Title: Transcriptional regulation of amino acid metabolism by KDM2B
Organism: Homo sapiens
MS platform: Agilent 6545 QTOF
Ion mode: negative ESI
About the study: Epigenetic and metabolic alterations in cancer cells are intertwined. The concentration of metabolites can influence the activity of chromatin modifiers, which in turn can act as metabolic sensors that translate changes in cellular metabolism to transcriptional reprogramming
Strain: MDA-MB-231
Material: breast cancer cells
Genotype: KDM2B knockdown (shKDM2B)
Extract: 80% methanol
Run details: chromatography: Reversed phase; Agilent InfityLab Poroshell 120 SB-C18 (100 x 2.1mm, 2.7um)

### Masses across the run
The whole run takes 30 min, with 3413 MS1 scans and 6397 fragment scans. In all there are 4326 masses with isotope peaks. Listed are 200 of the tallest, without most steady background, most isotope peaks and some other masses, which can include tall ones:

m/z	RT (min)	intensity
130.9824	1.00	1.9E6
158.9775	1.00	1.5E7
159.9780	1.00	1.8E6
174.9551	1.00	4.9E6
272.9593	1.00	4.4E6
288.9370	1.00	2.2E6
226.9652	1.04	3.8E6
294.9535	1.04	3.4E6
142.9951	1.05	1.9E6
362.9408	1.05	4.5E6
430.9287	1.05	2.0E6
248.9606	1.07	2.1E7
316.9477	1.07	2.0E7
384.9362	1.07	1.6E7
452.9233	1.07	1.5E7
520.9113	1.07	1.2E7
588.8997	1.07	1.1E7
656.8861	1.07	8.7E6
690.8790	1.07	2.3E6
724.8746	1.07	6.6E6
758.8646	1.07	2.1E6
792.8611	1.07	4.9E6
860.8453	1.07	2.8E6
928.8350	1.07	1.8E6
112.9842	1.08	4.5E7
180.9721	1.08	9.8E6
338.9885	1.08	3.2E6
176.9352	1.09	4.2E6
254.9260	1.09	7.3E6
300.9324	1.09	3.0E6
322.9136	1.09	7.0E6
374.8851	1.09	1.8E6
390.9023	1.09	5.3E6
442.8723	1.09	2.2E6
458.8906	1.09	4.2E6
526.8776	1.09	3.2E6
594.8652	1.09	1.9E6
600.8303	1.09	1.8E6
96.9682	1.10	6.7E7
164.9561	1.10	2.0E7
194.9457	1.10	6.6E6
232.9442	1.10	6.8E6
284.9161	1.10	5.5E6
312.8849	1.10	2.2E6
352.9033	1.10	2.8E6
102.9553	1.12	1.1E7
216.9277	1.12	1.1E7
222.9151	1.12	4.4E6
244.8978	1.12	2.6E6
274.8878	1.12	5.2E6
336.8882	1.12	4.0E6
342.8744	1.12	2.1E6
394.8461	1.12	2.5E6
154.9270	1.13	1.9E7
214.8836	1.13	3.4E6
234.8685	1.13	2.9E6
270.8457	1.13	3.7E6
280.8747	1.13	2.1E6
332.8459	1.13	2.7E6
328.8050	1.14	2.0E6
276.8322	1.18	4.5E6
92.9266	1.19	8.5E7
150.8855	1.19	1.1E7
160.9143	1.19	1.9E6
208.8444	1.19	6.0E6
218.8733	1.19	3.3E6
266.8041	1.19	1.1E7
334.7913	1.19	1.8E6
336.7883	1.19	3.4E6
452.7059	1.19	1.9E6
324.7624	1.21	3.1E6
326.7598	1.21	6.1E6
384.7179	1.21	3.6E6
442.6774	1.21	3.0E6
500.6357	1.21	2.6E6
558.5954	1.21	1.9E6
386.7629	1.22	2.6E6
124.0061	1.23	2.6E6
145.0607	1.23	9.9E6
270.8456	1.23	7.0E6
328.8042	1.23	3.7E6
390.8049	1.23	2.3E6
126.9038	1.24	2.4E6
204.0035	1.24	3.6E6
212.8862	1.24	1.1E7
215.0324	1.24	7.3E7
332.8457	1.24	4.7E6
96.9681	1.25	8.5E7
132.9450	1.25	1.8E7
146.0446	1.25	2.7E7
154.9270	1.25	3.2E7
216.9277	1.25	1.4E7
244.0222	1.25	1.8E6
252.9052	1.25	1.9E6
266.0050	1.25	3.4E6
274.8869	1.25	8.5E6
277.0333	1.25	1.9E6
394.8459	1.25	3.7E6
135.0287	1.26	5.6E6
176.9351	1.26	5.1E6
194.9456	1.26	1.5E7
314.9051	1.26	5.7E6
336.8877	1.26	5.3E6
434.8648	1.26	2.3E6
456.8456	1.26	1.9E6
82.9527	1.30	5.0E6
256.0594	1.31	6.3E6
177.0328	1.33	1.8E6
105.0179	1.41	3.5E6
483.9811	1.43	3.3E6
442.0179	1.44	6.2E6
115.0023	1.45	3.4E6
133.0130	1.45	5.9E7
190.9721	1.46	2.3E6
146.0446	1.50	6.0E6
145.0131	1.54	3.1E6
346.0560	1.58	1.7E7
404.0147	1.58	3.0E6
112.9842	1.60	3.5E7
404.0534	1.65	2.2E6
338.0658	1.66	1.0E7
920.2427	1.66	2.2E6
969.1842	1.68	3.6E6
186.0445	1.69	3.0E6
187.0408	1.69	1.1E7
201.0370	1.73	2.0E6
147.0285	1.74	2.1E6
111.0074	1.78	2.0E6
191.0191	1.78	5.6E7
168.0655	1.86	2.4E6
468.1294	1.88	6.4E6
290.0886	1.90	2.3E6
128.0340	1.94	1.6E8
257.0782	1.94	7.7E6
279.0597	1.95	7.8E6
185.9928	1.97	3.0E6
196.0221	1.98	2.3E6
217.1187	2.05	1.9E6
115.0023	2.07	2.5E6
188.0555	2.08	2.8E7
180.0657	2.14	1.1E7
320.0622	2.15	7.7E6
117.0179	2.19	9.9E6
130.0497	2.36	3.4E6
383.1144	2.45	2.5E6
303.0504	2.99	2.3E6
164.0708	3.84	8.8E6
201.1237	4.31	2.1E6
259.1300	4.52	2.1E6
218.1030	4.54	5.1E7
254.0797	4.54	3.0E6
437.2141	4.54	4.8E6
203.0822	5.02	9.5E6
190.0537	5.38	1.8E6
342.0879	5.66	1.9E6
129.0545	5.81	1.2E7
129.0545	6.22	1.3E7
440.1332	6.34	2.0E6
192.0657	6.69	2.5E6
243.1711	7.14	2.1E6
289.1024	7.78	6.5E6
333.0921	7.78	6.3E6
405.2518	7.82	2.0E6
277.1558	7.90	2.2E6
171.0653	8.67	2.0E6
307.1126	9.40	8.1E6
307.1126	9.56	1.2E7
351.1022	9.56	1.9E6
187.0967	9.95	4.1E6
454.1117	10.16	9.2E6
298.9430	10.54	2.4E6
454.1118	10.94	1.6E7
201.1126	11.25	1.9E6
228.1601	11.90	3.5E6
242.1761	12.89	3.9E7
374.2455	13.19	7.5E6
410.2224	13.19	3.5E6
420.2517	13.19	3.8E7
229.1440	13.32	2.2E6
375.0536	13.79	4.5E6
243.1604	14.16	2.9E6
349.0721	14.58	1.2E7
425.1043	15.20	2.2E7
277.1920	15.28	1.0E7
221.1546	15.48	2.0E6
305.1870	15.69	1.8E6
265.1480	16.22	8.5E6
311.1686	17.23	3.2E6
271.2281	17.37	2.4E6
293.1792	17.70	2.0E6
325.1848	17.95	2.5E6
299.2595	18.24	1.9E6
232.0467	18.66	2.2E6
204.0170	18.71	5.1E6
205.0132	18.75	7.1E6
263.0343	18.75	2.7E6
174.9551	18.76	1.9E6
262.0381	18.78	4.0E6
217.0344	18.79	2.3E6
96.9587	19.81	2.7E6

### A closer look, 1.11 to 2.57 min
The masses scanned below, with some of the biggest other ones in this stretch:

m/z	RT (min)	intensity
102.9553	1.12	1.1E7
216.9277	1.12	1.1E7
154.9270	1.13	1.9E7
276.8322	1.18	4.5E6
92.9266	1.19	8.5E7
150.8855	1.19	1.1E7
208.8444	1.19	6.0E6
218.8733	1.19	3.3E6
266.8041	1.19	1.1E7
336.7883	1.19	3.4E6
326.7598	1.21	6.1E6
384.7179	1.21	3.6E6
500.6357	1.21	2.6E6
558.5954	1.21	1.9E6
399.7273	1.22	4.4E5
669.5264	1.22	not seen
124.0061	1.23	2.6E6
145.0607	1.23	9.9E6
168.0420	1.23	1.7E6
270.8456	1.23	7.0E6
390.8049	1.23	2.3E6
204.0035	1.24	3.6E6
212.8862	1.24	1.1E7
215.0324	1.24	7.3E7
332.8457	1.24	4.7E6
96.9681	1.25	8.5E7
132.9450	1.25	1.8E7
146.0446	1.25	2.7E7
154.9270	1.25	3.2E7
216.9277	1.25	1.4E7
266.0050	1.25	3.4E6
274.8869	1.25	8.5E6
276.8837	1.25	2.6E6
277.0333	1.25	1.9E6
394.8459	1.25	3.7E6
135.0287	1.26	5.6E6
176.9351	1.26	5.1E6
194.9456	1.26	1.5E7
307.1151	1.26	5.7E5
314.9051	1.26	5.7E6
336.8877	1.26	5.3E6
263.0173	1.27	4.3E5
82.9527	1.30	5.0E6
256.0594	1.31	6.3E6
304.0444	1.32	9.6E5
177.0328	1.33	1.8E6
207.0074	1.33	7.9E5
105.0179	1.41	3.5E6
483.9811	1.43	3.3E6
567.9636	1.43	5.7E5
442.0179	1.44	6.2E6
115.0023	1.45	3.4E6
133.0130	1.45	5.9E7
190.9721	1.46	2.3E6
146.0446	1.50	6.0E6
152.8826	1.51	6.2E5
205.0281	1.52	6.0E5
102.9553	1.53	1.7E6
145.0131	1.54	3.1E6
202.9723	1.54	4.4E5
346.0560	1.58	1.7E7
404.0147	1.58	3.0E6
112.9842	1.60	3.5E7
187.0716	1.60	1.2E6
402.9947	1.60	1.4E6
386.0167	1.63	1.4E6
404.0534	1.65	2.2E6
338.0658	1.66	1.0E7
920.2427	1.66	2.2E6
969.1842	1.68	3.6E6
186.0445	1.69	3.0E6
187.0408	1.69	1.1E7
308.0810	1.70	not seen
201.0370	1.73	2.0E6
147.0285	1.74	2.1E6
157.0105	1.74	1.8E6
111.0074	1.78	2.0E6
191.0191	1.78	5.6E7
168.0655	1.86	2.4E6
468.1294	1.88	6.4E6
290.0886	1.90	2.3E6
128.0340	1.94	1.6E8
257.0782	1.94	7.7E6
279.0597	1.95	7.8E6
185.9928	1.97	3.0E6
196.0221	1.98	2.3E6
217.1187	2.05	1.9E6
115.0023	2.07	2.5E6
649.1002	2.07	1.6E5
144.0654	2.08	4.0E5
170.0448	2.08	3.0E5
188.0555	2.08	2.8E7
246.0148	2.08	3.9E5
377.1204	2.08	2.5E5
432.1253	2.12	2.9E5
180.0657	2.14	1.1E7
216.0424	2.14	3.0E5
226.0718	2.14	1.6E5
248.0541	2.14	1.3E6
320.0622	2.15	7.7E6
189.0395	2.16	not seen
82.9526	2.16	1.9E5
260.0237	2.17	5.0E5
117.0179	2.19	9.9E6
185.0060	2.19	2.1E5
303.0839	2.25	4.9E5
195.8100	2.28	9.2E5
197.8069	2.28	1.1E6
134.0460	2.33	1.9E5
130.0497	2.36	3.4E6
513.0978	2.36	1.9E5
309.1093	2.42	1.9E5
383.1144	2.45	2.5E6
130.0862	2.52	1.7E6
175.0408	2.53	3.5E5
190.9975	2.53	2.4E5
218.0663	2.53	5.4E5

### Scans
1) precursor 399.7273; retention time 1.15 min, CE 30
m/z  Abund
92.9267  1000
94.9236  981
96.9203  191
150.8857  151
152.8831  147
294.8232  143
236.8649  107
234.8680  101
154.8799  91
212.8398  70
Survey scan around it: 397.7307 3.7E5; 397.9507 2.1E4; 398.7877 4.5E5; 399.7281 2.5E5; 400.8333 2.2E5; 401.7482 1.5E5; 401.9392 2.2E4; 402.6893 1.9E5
Likely inorganic or metal-containing ion. Estimated probability 0.80.

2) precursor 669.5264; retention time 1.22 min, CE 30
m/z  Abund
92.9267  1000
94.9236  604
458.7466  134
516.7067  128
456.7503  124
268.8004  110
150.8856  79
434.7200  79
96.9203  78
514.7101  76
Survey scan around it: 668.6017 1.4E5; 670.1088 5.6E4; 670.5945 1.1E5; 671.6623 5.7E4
Likely inorganic or metal-containing ion. Estimated probability 0.80.

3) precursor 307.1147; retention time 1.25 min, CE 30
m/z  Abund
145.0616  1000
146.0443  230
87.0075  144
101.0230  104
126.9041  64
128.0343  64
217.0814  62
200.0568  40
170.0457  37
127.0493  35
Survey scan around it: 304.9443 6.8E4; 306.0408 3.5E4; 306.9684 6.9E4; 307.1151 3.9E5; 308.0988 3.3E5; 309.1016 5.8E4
Likely formula C11H20N2O8 ([M-H]-, ion C11H19N2O8-). Estimated probability 0.88. Class: Carboxylic acids and derivatives.
Peaks:
  87.0075: C3H3O3-
  101.0230: C4H5O3-
  128.0343: C5H6NO3-
  145.0616: C5H9N2O3-
  146.0443: C5H8NO4-
  217.0814: C8H13N2O5- loss of C3H6O3

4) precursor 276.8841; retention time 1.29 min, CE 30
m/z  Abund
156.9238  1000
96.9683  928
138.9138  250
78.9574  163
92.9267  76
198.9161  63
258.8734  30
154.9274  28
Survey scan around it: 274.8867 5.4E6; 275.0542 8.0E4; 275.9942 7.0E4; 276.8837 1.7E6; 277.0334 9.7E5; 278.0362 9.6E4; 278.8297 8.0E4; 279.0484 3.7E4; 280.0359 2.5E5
Likely inorganic or metal-containing ion. Estimated probability 0.80.

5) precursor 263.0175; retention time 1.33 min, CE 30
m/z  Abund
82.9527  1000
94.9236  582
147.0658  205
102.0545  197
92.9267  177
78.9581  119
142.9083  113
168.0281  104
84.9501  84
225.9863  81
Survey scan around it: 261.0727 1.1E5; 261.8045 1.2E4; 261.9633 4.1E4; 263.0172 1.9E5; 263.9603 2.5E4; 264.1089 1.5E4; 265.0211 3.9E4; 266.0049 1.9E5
Likely inorganic or metal-containing ion. Estimated probability 0.80.

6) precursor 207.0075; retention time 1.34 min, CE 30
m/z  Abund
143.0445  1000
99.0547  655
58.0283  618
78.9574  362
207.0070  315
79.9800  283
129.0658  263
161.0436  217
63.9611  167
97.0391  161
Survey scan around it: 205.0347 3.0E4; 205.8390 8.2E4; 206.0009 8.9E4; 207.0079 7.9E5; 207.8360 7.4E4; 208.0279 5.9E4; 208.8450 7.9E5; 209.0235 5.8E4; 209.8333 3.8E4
Likely formula C5H8N2O5S ([M-H]-, ion C5H7N2O5S-). Much of the strong signal is not assigned to this ion.

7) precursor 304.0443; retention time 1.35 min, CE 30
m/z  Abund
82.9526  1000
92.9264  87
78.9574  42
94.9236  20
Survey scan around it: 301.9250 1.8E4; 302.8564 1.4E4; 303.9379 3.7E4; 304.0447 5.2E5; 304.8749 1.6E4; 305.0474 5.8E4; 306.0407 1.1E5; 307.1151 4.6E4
Likely inorganic or metal-containing ion. Estimated probability 0.80.

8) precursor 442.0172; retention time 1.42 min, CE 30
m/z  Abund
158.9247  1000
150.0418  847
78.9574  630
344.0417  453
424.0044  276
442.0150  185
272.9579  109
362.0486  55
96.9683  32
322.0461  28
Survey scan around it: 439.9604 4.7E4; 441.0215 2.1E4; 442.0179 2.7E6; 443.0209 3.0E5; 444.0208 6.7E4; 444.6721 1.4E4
[M-H]- of C10H15N5O11P2, probably Guanosine diphosphate, Nc1nc(=O)c2ncn(C3OC(COP(=O)(O)OP(=O)(O)O)C(O)C3O)c2[nH]1.

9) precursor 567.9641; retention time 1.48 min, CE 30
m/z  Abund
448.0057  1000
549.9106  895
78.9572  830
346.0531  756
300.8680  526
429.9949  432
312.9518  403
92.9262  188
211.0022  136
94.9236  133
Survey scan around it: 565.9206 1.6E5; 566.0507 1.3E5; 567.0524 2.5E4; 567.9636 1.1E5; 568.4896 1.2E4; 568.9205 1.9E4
Likely inorganic or metal-containing ion. Estimated probability 0.80.

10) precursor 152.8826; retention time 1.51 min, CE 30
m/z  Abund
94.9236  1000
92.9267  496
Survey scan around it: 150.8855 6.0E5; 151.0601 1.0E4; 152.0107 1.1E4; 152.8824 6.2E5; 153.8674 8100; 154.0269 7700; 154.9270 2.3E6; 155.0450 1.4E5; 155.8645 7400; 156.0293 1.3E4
Likely inorganic or metal-containing ion. This scan alone may not settle the call. Estimated probability 0.76.

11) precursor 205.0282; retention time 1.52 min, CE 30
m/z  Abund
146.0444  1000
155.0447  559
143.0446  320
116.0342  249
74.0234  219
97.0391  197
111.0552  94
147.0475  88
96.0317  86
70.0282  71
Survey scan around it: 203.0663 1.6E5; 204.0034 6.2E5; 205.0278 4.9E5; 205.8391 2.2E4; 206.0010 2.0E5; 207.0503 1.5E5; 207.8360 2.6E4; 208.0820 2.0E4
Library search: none. No formula scored well.

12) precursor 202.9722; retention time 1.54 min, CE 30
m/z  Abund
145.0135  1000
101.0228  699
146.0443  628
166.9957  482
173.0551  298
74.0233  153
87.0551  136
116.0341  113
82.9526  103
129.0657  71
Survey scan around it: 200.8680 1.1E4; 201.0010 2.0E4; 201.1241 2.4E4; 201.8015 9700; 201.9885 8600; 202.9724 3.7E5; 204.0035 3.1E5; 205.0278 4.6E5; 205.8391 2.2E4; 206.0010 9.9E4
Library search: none. No formula scored well.

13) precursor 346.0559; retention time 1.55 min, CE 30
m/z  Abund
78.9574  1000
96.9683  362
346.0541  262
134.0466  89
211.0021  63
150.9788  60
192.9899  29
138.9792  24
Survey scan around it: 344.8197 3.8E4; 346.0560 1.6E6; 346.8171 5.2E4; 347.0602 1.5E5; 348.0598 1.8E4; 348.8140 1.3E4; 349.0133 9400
Ion formula C10H13N5O7P-; adduct and structure open. Much of the strong signal is not assigned to this ion.

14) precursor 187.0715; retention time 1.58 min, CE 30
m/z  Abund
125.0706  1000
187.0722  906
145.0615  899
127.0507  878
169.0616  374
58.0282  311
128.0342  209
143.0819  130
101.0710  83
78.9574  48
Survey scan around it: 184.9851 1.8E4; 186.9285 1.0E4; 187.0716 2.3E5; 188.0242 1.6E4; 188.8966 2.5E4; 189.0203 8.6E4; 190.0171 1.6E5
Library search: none. No formula scored well. Precursor loses C5H7NO3 to 58.0282.

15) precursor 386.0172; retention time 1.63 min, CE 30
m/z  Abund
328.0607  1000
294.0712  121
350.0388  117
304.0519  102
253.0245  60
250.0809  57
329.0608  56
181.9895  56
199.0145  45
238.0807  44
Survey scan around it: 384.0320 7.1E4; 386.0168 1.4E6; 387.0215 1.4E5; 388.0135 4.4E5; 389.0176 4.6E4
Ion formula probably C9H14N3O10P2-. This scan alone may not settle the call. Much of the strong signal is not assigned to this ion.

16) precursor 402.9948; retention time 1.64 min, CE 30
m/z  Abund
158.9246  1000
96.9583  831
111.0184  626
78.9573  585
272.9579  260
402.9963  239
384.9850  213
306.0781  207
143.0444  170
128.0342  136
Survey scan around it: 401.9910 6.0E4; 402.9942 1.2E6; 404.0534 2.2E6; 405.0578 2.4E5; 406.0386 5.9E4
Tentatively Uridine 5'-diphosphate, O=c1ccn(C2OC(COP(=O)(O)OP(=O)(O)O)C(O)C2O)c(=O)[nH]1 (C9H14N2O12P2, [M-H]-). Much of the strong signal is not assigned to this ion.

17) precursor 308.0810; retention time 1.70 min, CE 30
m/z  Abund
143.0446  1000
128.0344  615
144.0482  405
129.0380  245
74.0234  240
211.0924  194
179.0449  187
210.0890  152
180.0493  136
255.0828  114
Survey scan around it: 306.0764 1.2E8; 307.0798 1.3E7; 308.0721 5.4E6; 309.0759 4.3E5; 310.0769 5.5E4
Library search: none. No formula scored well.

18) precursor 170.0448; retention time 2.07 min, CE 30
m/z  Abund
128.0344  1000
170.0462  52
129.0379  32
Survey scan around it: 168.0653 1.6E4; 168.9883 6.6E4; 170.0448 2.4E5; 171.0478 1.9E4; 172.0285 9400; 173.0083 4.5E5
Likely formula C7H9NO4 ([M-H]-, ion C7H8NO4-). Estimated probability 0.71.
Peaks:
  128.0344: C5H6NO3- loss of C2H2O
  170.0462: C7H8NO4- precursor

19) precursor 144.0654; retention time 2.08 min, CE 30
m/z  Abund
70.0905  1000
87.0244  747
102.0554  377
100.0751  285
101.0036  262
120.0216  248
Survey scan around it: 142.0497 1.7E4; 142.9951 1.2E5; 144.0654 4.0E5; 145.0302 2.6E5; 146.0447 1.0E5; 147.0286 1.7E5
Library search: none. No formula scored well. Precursor loses CO2 to 100.0751.

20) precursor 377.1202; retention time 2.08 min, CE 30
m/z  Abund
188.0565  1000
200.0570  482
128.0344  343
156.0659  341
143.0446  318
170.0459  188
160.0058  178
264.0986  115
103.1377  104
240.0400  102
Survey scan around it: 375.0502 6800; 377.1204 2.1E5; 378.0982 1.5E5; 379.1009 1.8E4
Ion formula C14H21N2O10-; adduct and structure open.

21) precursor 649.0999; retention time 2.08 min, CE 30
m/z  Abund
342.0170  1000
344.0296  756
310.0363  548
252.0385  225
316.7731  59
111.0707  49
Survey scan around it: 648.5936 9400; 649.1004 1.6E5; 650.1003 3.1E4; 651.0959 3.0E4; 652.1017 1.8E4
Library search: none. No formula scored well.

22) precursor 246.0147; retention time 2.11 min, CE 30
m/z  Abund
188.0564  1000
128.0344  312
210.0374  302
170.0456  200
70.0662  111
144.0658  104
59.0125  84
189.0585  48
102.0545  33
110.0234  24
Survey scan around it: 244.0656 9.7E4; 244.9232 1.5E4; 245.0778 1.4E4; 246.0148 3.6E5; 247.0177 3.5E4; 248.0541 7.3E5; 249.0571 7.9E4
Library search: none. No formula scored well. Precursor loses HCl to 210.0374.

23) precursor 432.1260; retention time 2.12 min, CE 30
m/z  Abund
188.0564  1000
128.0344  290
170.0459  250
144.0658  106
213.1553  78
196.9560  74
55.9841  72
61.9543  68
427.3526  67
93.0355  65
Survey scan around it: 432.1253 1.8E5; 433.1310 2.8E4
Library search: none. No formula scored well.

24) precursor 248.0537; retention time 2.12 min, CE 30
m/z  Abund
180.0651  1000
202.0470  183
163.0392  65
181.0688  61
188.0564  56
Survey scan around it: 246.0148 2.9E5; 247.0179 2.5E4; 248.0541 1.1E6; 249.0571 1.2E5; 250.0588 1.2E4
Ion formula probably C10H11NNaO5-. Estimated probability 0.86. Class: Carboxylic acids and derivatives. Another ion of the same compound would help confirm this.
Peaks:
  163.0392: C9H7O3- loss of CH4NNaO2
  180.0651: C9H10NO3- loss of CHNaO2
  202.0470: C9H9NNaO3- loss of CH2O2

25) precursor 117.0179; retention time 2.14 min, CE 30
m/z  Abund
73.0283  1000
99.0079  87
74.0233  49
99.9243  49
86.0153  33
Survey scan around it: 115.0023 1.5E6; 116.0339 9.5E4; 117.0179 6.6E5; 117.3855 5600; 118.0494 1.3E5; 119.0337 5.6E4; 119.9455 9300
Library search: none. No formula scored well. Precursor loses CO2 to 73.0283.

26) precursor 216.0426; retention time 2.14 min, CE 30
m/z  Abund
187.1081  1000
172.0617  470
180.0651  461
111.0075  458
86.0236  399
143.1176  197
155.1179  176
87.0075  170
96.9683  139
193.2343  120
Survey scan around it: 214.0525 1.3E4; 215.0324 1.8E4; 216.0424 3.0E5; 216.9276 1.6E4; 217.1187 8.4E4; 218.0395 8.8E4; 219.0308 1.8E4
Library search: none. No formula scored well. Precursor loses HCl to 180.0651.

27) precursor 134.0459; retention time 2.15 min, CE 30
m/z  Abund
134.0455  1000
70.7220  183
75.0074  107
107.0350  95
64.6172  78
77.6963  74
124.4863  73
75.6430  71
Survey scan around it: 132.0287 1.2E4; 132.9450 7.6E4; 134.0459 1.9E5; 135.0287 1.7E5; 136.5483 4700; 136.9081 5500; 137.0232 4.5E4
Ion formula C4H8NO4-; adduct and structure open. This scan alone may not settle the call.

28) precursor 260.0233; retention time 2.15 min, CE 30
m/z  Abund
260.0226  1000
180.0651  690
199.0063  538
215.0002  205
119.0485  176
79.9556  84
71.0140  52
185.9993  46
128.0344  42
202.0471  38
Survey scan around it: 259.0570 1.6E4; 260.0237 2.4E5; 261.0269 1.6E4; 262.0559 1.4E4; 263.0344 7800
[M-H]- of C9H11NO6S, probably tyrosine O-sulfate, NC(Cc1ccc(OS(=O)(=O)O)cc1)C(=O)O. Estimated probability 0.77.
Peaks:
  71.0140: C3H3O2-
  119.0485: C8H7O-
  128.0344: C5H6NO3-
  180.0651: C9H10NO3- loss of SO3
  199.0063: C8H7O4S- loss of CH3NO2
  215.0002: C8H7O5S- loss of CH3NO
  260.0226: C9H10NO6S- precursor
Chance of each structure for C9H11NO6S [M-H]-:
  tyrosine O-sulfate, NC(Cc1ccc(OS(=O)(=O)O)cc1)C(=O)O, p=0.77
  none of these, p=0.23

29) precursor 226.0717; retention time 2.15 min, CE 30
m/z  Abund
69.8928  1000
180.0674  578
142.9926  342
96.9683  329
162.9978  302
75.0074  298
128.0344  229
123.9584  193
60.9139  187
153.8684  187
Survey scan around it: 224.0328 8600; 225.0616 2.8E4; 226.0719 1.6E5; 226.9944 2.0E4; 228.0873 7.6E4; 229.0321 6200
Ion formula probably C10H12NO5-. This scan alone may not settle the call. Much of the strong signal is not assigned to this ion.

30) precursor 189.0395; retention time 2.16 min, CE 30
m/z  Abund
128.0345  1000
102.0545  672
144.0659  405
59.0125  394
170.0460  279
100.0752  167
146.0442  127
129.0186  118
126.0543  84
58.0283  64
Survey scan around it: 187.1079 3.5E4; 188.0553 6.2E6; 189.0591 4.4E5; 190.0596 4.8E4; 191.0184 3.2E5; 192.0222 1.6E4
Ion formula probably C7H9O6-. Much of the strong signal is not assigned to this ion.

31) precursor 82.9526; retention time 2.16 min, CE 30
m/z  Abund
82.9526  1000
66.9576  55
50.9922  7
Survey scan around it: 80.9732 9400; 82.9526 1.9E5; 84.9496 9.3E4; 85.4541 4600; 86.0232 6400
Likely inorganic or metal-containing ion. This scan alone may not settle the call. Estimated probability 0.78.

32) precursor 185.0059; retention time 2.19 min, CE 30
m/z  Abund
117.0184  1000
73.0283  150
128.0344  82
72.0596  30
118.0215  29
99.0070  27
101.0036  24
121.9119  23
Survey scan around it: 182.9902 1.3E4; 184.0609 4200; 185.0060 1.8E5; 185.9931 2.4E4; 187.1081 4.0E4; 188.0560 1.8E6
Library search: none. No formula scored well.

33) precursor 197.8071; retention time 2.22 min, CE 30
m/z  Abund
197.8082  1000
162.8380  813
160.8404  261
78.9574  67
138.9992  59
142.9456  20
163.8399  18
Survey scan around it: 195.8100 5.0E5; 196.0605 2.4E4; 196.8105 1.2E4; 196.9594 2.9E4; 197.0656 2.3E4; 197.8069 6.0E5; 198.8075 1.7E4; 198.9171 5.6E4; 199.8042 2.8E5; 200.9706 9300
Likely inorganic or metal-containing ion. Estimated probability 0.80.

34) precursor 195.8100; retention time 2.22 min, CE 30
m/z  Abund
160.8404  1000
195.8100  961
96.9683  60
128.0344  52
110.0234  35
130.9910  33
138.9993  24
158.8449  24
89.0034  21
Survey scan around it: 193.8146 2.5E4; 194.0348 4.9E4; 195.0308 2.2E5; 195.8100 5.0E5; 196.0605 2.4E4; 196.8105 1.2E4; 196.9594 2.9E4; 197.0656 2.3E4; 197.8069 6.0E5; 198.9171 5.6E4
Likely inorganic or metal-containing ion. Estimated probability 0.80.

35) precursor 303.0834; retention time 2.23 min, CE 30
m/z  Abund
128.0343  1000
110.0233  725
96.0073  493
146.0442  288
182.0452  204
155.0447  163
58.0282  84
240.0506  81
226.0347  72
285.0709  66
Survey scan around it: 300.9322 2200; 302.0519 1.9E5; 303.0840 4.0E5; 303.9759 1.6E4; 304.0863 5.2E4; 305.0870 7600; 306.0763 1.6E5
[M-H]- of C11H16N2O8; probably spaglumic acid, CC(=O)NC(CC(=O)O)C(=O)NC(CCC(=O)O)C(=O)O or a near isomer. Estimated probability 0.72. Class: Carboxylic acids and derivatives.
Peaks:
  110.0233: C5H4NO2-
  128.0343: C5H6NO3-
  146.0442: C5H8NO4-
  155.0447: C6H7N2O3-
  182.0452: C8H8NO4-
  226.0347: C9H8NO6- loss of C2H7NO2
  240.0506: C10H10NO6- loss of CH5NO2
  285.0709: C11H13N2O7- loss of H2O

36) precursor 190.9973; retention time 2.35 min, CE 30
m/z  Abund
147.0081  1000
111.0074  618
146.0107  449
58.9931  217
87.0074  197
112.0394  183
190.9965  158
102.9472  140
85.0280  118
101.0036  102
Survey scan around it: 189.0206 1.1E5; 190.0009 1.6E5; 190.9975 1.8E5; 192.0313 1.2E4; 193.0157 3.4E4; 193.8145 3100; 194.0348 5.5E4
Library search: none. No formula scored well.

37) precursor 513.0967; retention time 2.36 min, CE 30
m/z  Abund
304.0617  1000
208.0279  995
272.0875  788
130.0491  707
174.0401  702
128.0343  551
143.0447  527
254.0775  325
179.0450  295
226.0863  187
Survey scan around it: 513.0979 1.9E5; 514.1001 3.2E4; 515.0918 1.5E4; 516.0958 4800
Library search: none. No formula scored well.

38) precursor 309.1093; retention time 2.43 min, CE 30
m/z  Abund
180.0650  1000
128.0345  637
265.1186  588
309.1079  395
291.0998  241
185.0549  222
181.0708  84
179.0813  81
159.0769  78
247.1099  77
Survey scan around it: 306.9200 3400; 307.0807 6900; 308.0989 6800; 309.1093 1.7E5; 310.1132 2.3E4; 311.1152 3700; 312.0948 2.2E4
[M-H]- of C14H18N2O6; probably tyrosylglutamic acid, NC(Cc1ccc(O)cc1)C(=O)NC(CCC(=O)O)C(=O)O or a near isomer. Estimated probability 0.73. Class: Carboxylic acids and derivatives.
Peaks:
  128.0345: C5H6NO3-
  159.0769: C6H11N2O3-
  179.0813: C9H11N2O2-
  180.0650: C9H10NO3-
  185.0549: C7H9N2O4-
  309.1079: C14H17N2O6- precursor

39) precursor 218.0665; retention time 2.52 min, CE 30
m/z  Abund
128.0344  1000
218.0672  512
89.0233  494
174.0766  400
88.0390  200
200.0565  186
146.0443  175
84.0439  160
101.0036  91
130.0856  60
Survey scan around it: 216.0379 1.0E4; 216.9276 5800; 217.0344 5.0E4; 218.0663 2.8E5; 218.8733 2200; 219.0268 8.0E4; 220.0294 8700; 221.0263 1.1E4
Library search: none. No formula scored well. Precursor loses C5H7NO3 to 89.0233.

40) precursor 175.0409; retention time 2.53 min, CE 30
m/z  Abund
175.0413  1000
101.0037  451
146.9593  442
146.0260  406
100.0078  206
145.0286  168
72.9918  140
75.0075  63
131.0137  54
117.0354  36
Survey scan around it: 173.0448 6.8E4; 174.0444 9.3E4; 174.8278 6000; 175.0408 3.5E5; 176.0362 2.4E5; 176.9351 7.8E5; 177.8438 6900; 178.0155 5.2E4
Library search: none. No formula scored well. Precursor loses CH2O to 145.0286, C2H5NO2 to 100.0078.

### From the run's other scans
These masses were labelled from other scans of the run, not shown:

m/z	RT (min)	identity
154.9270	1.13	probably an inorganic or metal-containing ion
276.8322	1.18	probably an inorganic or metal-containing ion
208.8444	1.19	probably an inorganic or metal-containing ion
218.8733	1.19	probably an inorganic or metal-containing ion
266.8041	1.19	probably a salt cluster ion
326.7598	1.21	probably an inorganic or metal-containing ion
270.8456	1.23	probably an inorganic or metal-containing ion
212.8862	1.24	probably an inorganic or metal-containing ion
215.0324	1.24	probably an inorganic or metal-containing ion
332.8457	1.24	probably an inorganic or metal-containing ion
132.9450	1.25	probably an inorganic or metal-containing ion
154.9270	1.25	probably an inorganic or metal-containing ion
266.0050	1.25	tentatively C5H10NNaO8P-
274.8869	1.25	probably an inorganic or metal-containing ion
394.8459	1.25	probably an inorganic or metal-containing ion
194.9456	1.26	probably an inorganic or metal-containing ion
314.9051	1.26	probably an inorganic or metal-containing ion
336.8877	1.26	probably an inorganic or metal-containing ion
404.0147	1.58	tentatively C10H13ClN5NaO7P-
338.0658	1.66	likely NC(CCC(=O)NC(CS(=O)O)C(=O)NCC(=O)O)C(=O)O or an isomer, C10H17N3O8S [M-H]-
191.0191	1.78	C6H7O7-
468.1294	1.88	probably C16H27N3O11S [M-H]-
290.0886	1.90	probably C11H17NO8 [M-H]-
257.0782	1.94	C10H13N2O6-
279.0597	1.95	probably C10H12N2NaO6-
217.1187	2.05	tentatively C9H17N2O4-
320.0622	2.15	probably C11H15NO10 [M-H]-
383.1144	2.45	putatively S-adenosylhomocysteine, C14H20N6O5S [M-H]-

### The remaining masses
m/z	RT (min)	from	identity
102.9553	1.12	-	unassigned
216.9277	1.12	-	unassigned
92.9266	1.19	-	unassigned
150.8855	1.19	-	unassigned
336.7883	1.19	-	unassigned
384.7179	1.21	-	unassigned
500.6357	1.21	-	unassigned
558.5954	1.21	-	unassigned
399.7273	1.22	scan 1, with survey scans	probably an isotope peak of 397.7305
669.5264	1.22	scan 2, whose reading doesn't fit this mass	unassigned
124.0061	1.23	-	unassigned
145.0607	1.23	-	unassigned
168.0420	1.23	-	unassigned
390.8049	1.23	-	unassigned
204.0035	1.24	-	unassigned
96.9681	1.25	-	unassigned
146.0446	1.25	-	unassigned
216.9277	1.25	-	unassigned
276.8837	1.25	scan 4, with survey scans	probably an isotope peak of 274.8869
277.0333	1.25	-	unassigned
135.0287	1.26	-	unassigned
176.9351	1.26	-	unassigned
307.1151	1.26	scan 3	probably C11H20N2O8 [M-H]-
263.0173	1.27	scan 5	probably an inorganic or metal-containing ion
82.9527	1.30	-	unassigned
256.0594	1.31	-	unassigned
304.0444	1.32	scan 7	probably an inorganic or metal-containing ion
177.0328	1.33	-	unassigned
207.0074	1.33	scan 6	probably C5H8N2O5S [M-H]- (the spectrum may be mixed)
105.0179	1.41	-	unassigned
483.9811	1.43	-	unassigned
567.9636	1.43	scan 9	probably an inorganic or metal-containing ion
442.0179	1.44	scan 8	likely Guanosine diphosphate, C10H15N5O11P2 [M-H]-
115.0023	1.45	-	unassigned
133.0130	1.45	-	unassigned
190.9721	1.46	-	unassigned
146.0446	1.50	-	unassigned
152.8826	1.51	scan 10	probably an inorganic or metal-containing ion
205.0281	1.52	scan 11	unassigned
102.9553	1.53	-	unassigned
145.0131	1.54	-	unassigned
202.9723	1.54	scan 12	unassigned
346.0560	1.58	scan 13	probably C10H13N5O7P- (the spectrum may be mixed)
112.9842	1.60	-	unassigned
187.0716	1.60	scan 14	unassigned
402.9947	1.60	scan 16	tentatively Uridine 5'-diphosphate, C9H14N2O12P2 [M-H]- (the spectrum may be mixed)
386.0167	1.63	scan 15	tentatively C9H14N3O10P2- (the spectrum may be mixed)
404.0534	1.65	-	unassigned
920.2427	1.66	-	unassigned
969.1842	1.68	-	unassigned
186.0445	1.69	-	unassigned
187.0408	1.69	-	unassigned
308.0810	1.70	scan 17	unassigned
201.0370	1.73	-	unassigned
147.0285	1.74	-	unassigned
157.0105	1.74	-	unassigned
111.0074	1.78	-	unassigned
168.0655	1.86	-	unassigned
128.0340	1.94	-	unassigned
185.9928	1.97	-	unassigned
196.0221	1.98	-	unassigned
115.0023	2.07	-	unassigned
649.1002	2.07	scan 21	unassigned
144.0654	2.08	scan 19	unassigned
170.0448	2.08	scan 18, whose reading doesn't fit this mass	unassigned
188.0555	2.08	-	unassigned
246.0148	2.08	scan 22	unassigned
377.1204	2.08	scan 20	probably C14H21N2O10-
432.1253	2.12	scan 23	unassigned
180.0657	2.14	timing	probably [M-H]- of the molecule that gives 226.0718 (tentatively C9H11NO3)
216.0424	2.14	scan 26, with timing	probably [M+Cl]- of the molecule that gives 226.0718 (tentatively C9H11NO3)
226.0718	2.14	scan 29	tentatively C10H12NO5- (the spectrum may be mixed), which with 180.0657, 216.0424 and 248.0541 fits [M+HCOO]- of C9H11NO3
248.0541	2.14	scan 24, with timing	probably [M-H+HCOONa]- of the molecule that gives 226.0718 (tentatively C9H11NO3)
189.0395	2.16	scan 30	tentatively C7H9O6- (the spectrum may be mixed) (not in the survey scan, so doubtful)
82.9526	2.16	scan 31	probably an inorganic or metal-containing ion
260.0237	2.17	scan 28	likely tyrosine O-sulfate, C9H11NO6S [M-H]-
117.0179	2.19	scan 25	unassigned
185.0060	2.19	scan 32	unassigned
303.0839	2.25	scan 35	likely spaglumic acid or an isomer, C11H16N2O8 [M-H]-
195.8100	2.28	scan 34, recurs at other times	probably an inorganic or metal-containing ion (perhaps background, or a peak's tail)
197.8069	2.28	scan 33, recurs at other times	probably an inorganic or metal-containing ion (perhaps background, or a peak's tail)
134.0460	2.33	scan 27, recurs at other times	probably C4H8NO4- (perhaps background, or a peak's tail)
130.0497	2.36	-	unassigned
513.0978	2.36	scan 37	unassigned
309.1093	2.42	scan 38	likely tyrosylglutamic acid or an isomer, C14H18N2O6 [M-H]-
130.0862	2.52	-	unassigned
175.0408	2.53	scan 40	unassigned
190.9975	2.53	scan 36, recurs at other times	unassigned (perhaps background, or a peak's tail)
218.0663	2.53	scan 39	unassigned

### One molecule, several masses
- At 2.14 min, 4 masses probably come from one molecule, C9H11NO3: 226.0718 [M+HCOO]-, 180.0657 [M-H]-, 216.0424 [M+Cl]- and 248.0541 [M-H+HCOONa]-.